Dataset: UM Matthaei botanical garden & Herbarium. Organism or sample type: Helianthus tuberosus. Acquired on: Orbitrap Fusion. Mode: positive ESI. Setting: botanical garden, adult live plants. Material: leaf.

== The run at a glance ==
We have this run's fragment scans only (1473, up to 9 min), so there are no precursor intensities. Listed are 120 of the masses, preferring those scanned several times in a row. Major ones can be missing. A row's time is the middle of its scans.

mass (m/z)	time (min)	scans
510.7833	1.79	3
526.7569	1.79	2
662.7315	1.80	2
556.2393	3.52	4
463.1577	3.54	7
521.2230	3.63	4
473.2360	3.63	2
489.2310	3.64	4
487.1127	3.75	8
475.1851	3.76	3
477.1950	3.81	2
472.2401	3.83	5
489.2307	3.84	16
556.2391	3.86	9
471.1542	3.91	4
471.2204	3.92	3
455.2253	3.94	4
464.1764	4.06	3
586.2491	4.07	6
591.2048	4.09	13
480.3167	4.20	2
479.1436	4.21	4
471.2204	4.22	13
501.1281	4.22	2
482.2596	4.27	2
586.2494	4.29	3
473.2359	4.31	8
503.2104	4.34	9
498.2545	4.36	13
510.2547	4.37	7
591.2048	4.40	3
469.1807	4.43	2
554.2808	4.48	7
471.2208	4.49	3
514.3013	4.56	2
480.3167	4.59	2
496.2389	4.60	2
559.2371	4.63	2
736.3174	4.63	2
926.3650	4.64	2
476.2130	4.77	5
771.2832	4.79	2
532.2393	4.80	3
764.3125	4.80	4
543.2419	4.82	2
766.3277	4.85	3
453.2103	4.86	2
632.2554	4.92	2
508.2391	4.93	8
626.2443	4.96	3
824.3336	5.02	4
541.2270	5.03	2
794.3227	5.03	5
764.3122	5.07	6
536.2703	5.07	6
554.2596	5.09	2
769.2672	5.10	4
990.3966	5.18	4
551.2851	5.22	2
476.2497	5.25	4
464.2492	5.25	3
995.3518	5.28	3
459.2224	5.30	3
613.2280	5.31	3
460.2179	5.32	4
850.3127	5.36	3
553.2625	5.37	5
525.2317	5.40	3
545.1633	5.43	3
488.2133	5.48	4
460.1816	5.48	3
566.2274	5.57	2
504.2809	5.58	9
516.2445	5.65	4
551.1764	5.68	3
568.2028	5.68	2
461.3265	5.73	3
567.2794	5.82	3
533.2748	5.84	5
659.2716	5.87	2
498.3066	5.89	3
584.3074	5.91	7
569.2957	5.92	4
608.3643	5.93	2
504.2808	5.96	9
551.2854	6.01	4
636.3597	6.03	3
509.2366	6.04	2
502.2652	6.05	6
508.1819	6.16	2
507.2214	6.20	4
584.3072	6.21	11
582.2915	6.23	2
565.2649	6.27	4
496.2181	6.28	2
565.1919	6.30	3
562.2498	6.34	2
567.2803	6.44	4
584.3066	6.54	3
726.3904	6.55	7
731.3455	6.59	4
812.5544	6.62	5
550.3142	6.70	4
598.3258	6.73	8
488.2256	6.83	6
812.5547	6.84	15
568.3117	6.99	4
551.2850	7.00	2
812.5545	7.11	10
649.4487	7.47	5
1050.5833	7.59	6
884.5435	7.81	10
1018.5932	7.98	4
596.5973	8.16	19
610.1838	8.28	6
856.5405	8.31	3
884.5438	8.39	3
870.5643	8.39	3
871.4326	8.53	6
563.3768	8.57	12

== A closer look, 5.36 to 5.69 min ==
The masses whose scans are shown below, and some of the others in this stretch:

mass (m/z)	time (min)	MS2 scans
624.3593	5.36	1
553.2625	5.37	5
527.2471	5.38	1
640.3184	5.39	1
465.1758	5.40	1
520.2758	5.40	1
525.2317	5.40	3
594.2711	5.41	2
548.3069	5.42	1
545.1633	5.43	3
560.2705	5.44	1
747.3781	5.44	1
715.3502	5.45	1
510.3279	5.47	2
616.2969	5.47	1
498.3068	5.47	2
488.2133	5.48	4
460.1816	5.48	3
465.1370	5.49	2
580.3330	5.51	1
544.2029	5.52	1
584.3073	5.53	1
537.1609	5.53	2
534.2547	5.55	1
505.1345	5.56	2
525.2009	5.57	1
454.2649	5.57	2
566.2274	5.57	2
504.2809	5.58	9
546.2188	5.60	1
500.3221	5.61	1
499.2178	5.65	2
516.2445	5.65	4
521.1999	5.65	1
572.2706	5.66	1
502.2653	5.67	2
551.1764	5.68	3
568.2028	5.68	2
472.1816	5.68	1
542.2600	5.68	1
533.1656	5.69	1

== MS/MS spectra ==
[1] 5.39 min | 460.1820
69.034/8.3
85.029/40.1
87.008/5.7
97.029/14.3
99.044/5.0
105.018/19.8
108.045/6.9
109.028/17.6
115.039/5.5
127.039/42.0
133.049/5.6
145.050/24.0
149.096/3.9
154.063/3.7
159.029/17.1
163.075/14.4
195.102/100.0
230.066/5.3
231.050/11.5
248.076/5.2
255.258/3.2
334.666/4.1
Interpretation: Likely formula C20H26O11 ([M+NH4]+, ion C20H30NO11+). Confidence 0.97.
Possible structures for C20H26O11 [M+NH4]+ (probability):
C=CCc1cc(OC)c(OC2OC(COC(=O)CC(=O)O)C(O)C(O)C2O)c(OC)c1 (in silico): 11%
none of these: 89%
Fragment ions:
248.076 = C9H14NO7+
231.050 = C9H11O7+
230.066 = C9H12NO6+
195.102 = C11H15O3+
163.075 = C10H11O2+
159.029 = C6H7O5+
145.050 = C6H9O4+
133.049 = C5H9O4+
127.039 = C6H7O3+
115.039 = C5H7O3+
109.028 = C6H5O2+
105.018 = C3H5O4+
99.044 = C5H7O2+
97.029 = C5H5O2+
87.008 = C3H3O3+
85.029 = C4H5O2+
69.034 = C4H5O+

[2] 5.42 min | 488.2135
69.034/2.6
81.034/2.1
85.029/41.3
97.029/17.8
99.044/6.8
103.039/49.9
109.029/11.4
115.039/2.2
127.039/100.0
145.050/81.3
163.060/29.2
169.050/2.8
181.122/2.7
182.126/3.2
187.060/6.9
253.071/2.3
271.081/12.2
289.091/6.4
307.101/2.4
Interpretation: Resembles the [M+NH4]+ spectrum of 2-(hydroxymethyl)-6-[[3,4,5-trihydroxy-6-(4-prop-2-enylphenoxy)oxan-2-yl]methoxy]oxane-3,4,5-triol (C=CCc1ccc(OC2OC(COC3OC(CO)C(O)C(O)C3O)C(O)C(O)C2O)cc1, m/z 476.2126); the precursor differs by +C. 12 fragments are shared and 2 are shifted. That gives C22H30O11 ([M+NH4]+). The scaffold is a hypothesis.
Fragment ions:
289.091 = C12H17O8+
271.081 = C12H15O7+
253.071 = C12H13O6+
163.060 = C6H11O5+
145.050 = C6H9O4+
127.039 = C6H7O3+
115.039 = C5H7O3+
109.029 = C6H5O2+
103.039 = C4H7O3+
99.044 = C5H7O2+
97.029 = C5H5O2+
85.029 = C4H5O2+
81.034 = C5H5O+
69.034 = C4H5O+

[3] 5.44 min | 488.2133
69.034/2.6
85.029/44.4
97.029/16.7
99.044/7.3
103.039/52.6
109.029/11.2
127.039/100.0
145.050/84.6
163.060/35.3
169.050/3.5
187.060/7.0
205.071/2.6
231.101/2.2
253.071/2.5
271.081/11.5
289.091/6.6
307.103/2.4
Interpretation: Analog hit: 2-(hydroxymethyl)-6-[[3,4,5-trihydroxy-6-(4-prop-2-enylphenoxy)oxan-2-yl]methoxy]oxane-3,4,5-triol | C=CCc1ccc(OC2OC(COC3OC(CO)C(O)C(O)C3O)C(O)C(O)C2O)cc1 | [M+NH4]+ | delta +12.0000 | +C. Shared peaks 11, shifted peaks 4. Ion C22H34NO11+, neutral C22H30O11. The formula is firmer than the structure.
Fragment ions:
289.091 = C12H17O8+
271.081 = C12H15O7+
253.071 = C12H13O6+
163.060 = C6H11O5+
145.050 = C6H9O4+
127.039 = C6H7O3+
109.029 = C6H5O2+
103.039 = C4H7O3+
99.044 = C5H7O2+
97.029 = C5H5O2+
85.029 = C4H5O2+
69.034 = C4H5O+

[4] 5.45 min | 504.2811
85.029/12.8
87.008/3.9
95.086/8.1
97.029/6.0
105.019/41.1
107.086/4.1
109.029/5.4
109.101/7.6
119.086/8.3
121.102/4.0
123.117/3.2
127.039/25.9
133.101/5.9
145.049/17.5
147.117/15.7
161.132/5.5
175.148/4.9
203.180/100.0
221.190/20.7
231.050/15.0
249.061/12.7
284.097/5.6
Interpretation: Likely formula C24H38O10 ([M+NH4]+, ion C24H42NO10+). Confidence 0.98. Class: Prenol lipids.
Fragment ions:
284.097 = C9H18NO9+
249.061 = C9H13O8+
231.050 = C9H11O7+
221.190 = C15H25O+
203.180 = C15H23+
175.148 = C13H19+
161.132 = C12H17+
147.117 = C11H15+
145.049 = C6H9O4+
133.101 = C10H13+
127.039 = C6H7O3+
121.102 = C9H13+
119.086 = C9H11+
109.101 = C8H13+
109.029 = C6H5O2+
107.086 = C8H11+
105.019 = C3H5O4+
97.029 = C5H5O2+
95.086 = C7H11+
85.029 = C4H5O2+

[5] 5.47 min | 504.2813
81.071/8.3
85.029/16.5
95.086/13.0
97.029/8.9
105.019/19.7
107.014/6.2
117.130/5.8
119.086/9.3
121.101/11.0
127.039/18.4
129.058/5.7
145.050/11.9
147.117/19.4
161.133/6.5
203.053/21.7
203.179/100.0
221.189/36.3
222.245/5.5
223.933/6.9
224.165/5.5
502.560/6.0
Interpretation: Likely formula C24H38O10 ([M+NH4]+, ion C24H42NO10+). Confidence 0.95. Class: Prenol lipids.
Fragment ions:
224.165 = C13H22NO2+
203.179 = C15H23+
161.133 = C12H17+
147.117 = C11H15+
145.050 = C6H9O4+
127.039 = C6H7O3+
121.101 = C9H13+
119.086 = C9H11+
105.019 = C3H5O4+
97.029 = C5H5O2+
95.086 = C7H11+
85.029 = C4H5O2+
81.071 = C6H9+

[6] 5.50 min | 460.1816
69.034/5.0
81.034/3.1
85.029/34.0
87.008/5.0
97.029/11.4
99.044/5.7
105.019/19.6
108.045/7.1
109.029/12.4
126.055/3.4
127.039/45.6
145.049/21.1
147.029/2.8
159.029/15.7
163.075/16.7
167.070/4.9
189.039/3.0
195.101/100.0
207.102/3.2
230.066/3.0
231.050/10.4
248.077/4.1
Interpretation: Likely formula C20H26O11 ([M+NH4]+, ion C20H30NO11+). Confidence 0.98.
Possible structures for C20H26O11 [M+NH4]+ (probability):
C=CCc1cc(OC)c(OC2OC(COC(=O)CC(=O)O)C(O)C(O)C2O)c(OC)c1 (in silico): 11%
none of these: 89%
Fragment ions:
248.077 = C9H14NO7+
231.050 = C9H11O7+
195.101 = C11H15O3+
167.070 = C9H11O3+
163.075 = C10H11O2+
159.029 = C6H7O5+
145.049 = C6H9O4+
127.039 = C6H7O3+
109.029 = C6H5O2+
105.019 = C3H5O4+
99.044 = C5H7O2+
97.029 = C5H5O2+
87.008 = C3H3O3+
85.029 = C4H5O2+
69.034 = C4H5O+

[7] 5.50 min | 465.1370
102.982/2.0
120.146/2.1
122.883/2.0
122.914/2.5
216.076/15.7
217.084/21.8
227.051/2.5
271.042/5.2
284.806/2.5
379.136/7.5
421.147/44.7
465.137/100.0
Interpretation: Comes out with scan 1, and the two masses fit one molecule, C20H26O11, as [M+NH4]+ there and [M+Na]+ here. So this ion is probably C20H26NaO11+.
Possible structures for C20H26O11 [M+Na]+ (probability):
CC=Cc1cc(OC)c(OC2OC(COC(=O)CC(=O)O)C(O)C(O)C2O)c(OC)c1 (in silico): 18%
none of these: 82%
Fragment ions:
465.137 = C20H26NaO11+ (precursor)
421.147 = C19H26NaO9+ (loss of CO2)
379.136 = C17H24NaO8+ (loss of C3H2O3)
271.042 = C9H12NaO8+
217.084 = C11H14NaO3+
216.076 = C11H13NaO3+•

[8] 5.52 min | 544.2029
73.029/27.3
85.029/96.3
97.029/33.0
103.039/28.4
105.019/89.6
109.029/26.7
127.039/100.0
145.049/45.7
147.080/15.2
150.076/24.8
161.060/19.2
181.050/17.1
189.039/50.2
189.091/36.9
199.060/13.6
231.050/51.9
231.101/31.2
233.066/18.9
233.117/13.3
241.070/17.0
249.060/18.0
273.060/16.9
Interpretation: Ion formula probably C24H34NO13+. Confidence 0.84.
Fragment ions:
273.060 = C11H13O8+
249.060 = C9H13O8+
241.070 = C11H13O6+
233.117 = C14H17O3+
233.066 = C9H13O7+
231.101 = C14H15O3+
231.050 = C9H11O7+
199.060 = C9H11O5+
189.091 = C12H13O2+
189.039 = C7H9O6+
181.050 = C9H9O4+
161.060 = C10H9O2+
150.076 = C5H12NO4+
147.080 = C10H11O+
145.049 = C6H9O4+
127.039 = C6H7O3+
109.029 = C6H5O2+
105.019 = C3H5O4+
103.039 = C4H7O3+
97.029 = C5H5O2+
85.029 = C4H5O2+
73.029 = C3H5O2+

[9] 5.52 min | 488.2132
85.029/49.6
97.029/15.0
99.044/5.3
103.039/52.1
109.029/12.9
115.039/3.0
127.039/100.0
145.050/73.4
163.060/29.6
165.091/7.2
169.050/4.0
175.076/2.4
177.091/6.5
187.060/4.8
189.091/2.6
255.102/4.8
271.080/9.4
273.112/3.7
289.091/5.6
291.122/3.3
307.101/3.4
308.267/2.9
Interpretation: Level 3: related to the [M+NH4]+ ion of 2-(hydroxymethyl)-6-[[3,4,5-trihydroxy-6-(4-prop-2-enylphenoxy)oxan-2-yl]methoxy]oxane-3,4,5-triol, C=CCc1ccc(OC2OC(COC3OC(CO)C(O)C(O)C3O)C(O)C(O)C2O)cc1, with +C (+12.0000 Da). 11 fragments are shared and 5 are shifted. Ion C22H34NO11+, neutral C22H30O11. Treat the relationship as a lead only.
Fragment ions:
289.091 = C12H17O8+
255.102 = C16H15O3+
175.076 = C11H11O2+
163.060 = C6H11O5+
145.050 = C6H9O4+
127.039 = C6H7O3+
115.039 = C5H7O3+
109.029 = C6H5O2+
103.039 = C4H7O3+
99.044 = C5H7O2+
97.029 = C5H5O2+
85.029 = C4H5O2+

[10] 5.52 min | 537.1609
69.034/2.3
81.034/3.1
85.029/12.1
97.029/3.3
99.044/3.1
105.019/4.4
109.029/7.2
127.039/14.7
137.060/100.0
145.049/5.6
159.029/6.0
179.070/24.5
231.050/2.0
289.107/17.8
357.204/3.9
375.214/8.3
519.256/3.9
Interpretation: Likely formula C25H28O13 ([M+H]+, ion C25H29O13+). Confidence 0.86.
Fragment ions:
289.107 = C16H17O5+
179.070 = C10H11O3+
159.029 = C6H7O5+
145.049 = C6H9O4+
137.060 = C8H9O2+
127.039 = C6H7O3+
109.029 = C6H5O2+
105.019 = C3H5O4+
85.029 = C4H5O2+

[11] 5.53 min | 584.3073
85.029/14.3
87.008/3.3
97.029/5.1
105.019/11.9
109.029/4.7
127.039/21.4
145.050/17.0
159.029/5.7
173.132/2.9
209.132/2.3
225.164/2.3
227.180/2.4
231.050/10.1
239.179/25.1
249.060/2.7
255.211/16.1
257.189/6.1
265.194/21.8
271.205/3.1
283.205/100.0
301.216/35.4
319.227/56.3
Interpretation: Likely formula C29H42O11 ([M+NH4]+, ion C29H46NO11+). Confidence 0.98.
Fragment ions:
319.227 = C20H31O3+
301.216 = C20H29O2+
283.205 = C20H27O+
265.194 = C20H25+
255.211 = C19H27+
239.179 = C18H23+
231.050 = C9H11O7+
159.029 = C6H7O5+
145.050 = C6H9O4+
127.039 = C6H7O3+
109.029 = C6H5O2+
105.019 = C3H5O4+
97.029 = C5H5O2+
85.029 = C4H5O2+

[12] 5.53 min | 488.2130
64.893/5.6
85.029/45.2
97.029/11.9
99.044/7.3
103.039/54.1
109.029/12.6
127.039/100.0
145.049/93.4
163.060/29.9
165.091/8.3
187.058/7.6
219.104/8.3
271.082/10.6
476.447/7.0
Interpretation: Likely formula C22H30O11 ([M+NH4]+, ion C22H34NO11+). Confidence 0.99. Class: Saccharolipids.
Possible structures for C22H30O11 [M+NH4]+ (probability):
C=CCc1ccc(OC2OC(COC(=O)CC(C)(O)CC(=O)O)C(O)C(O)C2O)c(OC)c1 (in silico): 15%
none of these: 85%
Fragment ions:
271.082 = C12H15O7+
165.091 = C10H13O2+
163.060 = C6H11O5+
145.049 = C6H9O4+
127.039 = C6H7O3+
109.029 = C6H5O2+
103.039 = C4H7O3+
99.044 = C5H7O2+
97.029 = C5H5O2+
85.029 = C4H5O2+

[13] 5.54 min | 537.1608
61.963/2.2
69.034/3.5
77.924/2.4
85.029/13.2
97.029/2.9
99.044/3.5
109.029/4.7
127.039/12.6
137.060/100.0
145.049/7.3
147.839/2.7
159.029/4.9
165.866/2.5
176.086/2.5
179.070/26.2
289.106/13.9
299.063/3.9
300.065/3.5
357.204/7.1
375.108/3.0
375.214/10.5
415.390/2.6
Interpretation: Likely formula C25H28O13 ([M+H]+, ion C25H29O13+). Confidence 0.86.
Fragment ions:
179.070 = C10H11O3+
159.029 = C6H7O5+
145.049 = C6H9O4+
137.060 = C8H9O2+
127.039 = C6H7O3+
109.029 = C6H5O2+
85.029 = C4H5O2+

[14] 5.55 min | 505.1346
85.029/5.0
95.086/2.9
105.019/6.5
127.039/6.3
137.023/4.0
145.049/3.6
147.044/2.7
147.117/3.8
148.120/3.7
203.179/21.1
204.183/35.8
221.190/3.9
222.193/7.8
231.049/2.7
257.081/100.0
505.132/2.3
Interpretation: Ion formula C24H25O12+; adduct and structure open. Confidence 0.97.
Fragment ions:
505.132 = C24H25O12+ (precursor)
257.081 = C15H13O4+
137.023 = C7H5O3+
127.039 = C6H7O3+
105.019 = C3H5O4+
85.029 = C4H5O2+

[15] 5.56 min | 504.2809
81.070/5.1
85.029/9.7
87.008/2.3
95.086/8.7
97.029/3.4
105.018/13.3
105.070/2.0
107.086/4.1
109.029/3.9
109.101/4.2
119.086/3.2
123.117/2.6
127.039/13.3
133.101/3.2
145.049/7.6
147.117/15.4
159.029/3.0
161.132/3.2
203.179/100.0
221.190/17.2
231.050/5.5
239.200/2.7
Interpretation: Likely formula C24H38O10 ([M+NH4]+, ion C24H42NO10+). Confidence 0.96. Class: Prenol lipids.
Fragment ions:
231.050 = C9H11O7+
221.190 = C15H25O+
203.179 = C15H23+
147.117 = C11H15+
145.049 = C6H9O4+
127.039 = C6H7O3+
109.101 = C8H13+
107.086 = C8H11+
105.018 = C3H5O4+
95.086 = C7H11+
85.029 = C4H5O2+
81.070 = C6H9+

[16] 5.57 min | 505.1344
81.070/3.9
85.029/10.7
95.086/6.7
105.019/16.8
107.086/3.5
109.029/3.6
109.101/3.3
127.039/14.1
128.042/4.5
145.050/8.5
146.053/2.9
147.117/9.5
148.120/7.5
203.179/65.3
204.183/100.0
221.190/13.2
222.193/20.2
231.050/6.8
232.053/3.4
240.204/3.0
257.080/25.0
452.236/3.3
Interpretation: Likely formula C24H24O12 ([M+H]+, ion C24H25O12+).

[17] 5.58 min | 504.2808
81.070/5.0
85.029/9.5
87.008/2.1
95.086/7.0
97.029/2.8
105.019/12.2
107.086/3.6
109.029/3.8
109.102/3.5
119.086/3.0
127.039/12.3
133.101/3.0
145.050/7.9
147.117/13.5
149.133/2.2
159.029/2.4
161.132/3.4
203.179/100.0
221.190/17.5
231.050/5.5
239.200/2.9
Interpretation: Likely formula C24H38O10 ([M+NH4]+, ion C24H42NO10+). Confidence 0.99. Class: Prenol lipids.
Fragment ions:
231.050 = C9H11O7+
221.190 = C15H25O+
203.179 = C15H23+
147.117 = C11H15+
145.050 = C6H9O4+
127.039 = C6H7O3+
105.019 = C3H5O4+
95.086 = C7H11+
85.029 = C4H5O2+
81.070 = C6H9+

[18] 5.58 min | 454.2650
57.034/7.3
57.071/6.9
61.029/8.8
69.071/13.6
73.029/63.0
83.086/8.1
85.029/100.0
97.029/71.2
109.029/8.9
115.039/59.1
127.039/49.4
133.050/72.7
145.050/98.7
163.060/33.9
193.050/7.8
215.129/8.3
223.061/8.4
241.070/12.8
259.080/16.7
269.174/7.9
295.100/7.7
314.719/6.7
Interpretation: Likely formula C20H36O10 ([M+NH4]+, ion C20H40NO10+). Confidence 0.99. Class: Fatty Acyls.
Fragment ions:
241.070 = C11H13O6+
223.061 = C11H11O5+
215.129 = C11H19O4+
193.050 = C10H9O4+
163.060 = C6H11O5+
145.050 = C6H9O4+
133.050 = C5H9O4+
127.039 = C6H7O3+
115.039 = C5H7O3+
109.029 = C6H5O2+
97.029 = C5H5O2+
85.029 = C4H5O2+
83.086 = C6H11+
73.029 = C3H5O2+
69.071 = C5H9+
61.029 = C2H5O2+
57.071 = C4H9+
57.034 = C3H5O+

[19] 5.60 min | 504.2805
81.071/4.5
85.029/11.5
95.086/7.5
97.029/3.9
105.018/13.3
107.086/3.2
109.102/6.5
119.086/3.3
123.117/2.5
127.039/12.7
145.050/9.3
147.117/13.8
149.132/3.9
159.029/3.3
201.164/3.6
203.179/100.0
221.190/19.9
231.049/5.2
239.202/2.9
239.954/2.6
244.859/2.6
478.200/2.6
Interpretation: Likely formula C24H38O10 ([M+NH4]+, ion C24H42NO10+). Confidence 0.97. Class: Prenol lipids.
Fragment ions:
221.190 = C15H25O+
203.179 = C15H23+
147.117 = C11H15+
145.050 = C6H9O4+
127.039 = C6H7O3+
109.102 = C8H13+
105.018 = C3H5O4+
95.086 = C7H11+
85.029 = C4H5O2+
81.071 = C6H9+

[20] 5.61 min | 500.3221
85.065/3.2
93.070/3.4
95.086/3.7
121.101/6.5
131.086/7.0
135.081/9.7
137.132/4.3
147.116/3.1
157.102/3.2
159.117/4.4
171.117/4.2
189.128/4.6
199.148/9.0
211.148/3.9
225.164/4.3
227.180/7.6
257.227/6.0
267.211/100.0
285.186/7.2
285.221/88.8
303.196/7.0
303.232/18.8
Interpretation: Low-mass fragments fit 135.081 C9H11O+, 131.086 C10H11+, 121.101 C9H13+.

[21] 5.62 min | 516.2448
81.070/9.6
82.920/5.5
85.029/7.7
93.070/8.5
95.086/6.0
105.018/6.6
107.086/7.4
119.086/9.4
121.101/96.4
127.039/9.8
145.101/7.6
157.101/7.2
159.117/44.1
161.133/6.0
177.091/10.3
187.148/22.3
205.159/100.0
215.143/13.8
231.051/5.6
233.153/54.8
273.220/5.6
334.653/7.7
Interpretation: Likely formula C24H34O11 ([M+NH4]+, ion C24H38NO11+). Confidence 0.98.
Fragment ions:
233.153 = C15H21O2+
231.051 = C9H11O7+
215.143 = C15H19O+
205.159 = C14H21O+
187.148 = C14H19+
177.091 = C11H13O2+
161.133 = C12H17+
159.117 = C12H15+
157.101 = C12H13+
145.101 = C11H13+
127.039 = C6H7O3+
121.101 = C9H13+
119.086 = C9H11+
107.086 = C8H11+
105.018 = C3H5O4+
95.086 = C7H11+
93.070 = C7H9+
85.029 = C4H5O2+
81.070 = C6H9+

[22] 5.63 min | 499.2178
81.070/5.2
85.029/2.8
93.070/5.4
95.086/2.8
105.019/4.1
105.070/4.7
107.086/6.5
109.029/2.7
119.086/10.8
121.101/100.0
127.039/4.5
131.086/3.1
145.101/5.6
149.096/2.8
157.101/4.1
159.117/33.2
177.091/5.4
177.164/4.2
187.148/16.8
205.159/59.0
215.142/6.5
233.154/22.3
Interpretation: Appears at about the same time as scan 21, and together they fit one molecule, C24H34O11, as [M+NH4]+ there and [M+H]+ here. The ion is then C24H35O11+.
Fragment ions:
233.154 = C15H21O2+
215.142 = C15H19O+
205.159 = C14H21O+
187.148 = C14H19+
177.164 = C13H21+
177.091 = C11H13O2+
159.117 = C12H15+
157.101 = C12H13+
145.101 = C11H13+
127.039 = C6H7O3+
121.101 = C9H13+
119.086 = C9H11+
107.086 = C8H11+
105.070 = C8H9+
105.019 = C3H5O4+
93.070 = C7H9+
81.070 = C6H9+

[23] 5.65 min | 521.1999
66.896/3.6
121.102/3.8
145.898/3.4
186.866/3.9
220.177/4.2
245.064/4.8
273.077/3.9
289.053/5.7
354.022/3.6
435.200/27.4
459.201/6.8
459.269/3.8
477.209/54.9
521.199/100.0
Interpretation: Appears at about the same time as scan 21, and the two masses fit one molecule, C24H34O11, as [M+NH4]+ there and [M+Na]+ here. That would make the ion C24H34NaO11+.
Fragment ions:
521.199 = C24H34NaO11+ (precursor)
477.209 = C23H34NaO9+ (loss of CO2)
459.201 = C23H32NaO8+ (loss of CH2O3)
435.200 = C21H32NaO8+ (loss of C3H2O3)
289.053 = C9H14NaO9+
273.077 = C15H13O5+
245.064 = C8H14NaO7+
121.102 = C9H13+

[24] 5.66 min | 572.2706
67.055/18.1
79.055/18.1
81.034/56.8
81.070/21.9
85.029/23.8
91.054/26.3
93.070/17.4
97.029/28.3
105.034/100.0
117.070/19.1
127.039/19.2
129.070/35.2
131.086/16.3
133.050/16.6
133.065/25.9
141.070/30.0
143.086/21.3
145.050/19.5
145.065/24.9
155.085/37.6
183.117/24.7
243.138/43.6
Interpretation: Likely formula C27H38O12 ([M+NH4]+, ion C27H42NO12+). Confidence 0.97.
Fragment ions:
243.138 = C16H19O2+
183.117 = C14H15+
155.085 = C12H11+
145.065 = C10H9O+
145.050 = C6H9O4+
143.086 = C11H11+
141.070 = C11H9+
133.065 = C9H9O+
133.050 = C5H9O4+
131.086 = C10H11+
129.070 = C10H9+
127.039 = C6H7O3+
117.070 = C9H9+
105.034 = C7H5O+
97.029 = C5H5O2+
93.070 = C7H9+
91.054 = C7H7+
85.029 = C4H5O2+
81.070 = C6H9+
81.034 = C5H5O+
79.055 = C6H7+
67.055 = C5H7+

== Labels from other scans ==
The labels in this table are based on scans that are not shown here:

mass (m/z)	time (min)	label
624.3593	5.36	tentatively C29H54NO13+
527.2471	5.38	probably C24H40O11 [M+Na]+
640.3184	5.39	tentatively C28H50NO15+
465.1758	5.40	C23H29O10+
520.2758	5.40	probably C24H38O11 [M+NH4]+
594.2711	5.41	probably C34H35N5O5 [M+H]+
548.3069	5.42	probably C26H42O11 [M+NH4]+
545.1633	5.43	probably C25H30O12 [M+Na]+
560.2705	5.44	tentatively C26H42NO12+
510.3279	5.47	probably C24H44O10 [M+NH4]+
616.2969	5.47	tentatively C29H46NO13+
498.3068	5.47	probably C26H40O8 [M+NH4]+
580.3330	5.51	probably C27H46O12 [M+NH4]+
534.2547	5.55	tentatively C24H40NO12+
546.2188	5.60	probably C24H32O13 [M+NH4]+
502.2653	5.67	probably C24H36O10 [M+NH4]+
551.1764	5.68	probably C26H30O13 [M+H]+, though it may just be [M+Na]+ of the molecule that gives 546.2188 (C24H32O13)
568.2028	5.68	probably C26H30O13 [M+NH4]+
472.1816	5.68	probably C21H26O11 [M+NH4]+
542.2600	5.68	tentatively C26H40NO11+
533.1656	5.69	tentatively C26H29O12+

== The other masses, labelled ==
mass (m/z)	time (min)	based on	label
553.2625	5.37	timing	probably [M+Na]+ of the molecule that gives 548.3069 (C26H42O11)
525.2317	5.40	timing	probably [M+Na]+ of the molecule that gives 520.2758 (C24H38O11)
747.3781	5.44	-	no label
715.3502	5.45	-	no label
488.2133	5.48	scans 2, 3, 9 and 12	probably C22H30O11 [M+NH4]+
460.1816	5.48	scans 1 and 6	probably C20H26O11 [M+NH4]+
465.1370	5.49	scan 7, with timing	probably [M+Na]+ of the molecule that gives 460.1816 (C20H26O11)
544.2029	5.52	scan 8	tentatively C24H34NO13+
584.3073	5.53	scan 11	probably C29H42O11 [M+NH4]+
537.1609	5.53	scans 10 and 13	probably C25H28O13 [M+H]+
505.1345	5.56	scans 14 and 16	probably C24H24O12 [M+H]+
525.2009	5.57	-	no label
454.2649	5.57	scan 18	probably C20H36O10 [M+NH4]+
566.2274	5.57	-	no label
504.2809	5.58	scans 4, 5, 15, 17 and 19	probably C24H38O10 [M+NH4]+
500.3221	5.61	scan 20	no label
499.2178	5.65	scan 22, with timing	probably [M+H]+ of the molecule that gives 516.2445 (C24H34O11)
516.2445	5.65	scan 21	probably C24H34O11 [M+NH4]+
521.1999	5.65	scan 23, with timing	probably [M+Na]+ of the molecule that gives 516.2445 (C24H34O11)
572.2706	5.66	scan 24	probably C27H38O12 [M+NH4]+

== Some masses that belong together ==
- At 5.40 min, 2 masses probably come from one molecule, C24H38O11: 520.2758 [M+NH4]+ and 525.2317 [M+Na]+.
- At 5.42 min, 2 masses probably come from one molecule, C26H42O11: 548.3069 [M+NH4]+ and 553.2625 [M+Na]+.
- At 5.48 min, 2 masses probably come from one molecule, C20H26O11: 460.1816 [M+NH4]+ and 465.1370 [M+Na]+.
- At 5.65 min, 3 masses probably come from one molecule, C24H34O11: 516.2445 [M+NH4]+, 499.2178 [M+H]+ and 521.1999 [M+Na]+.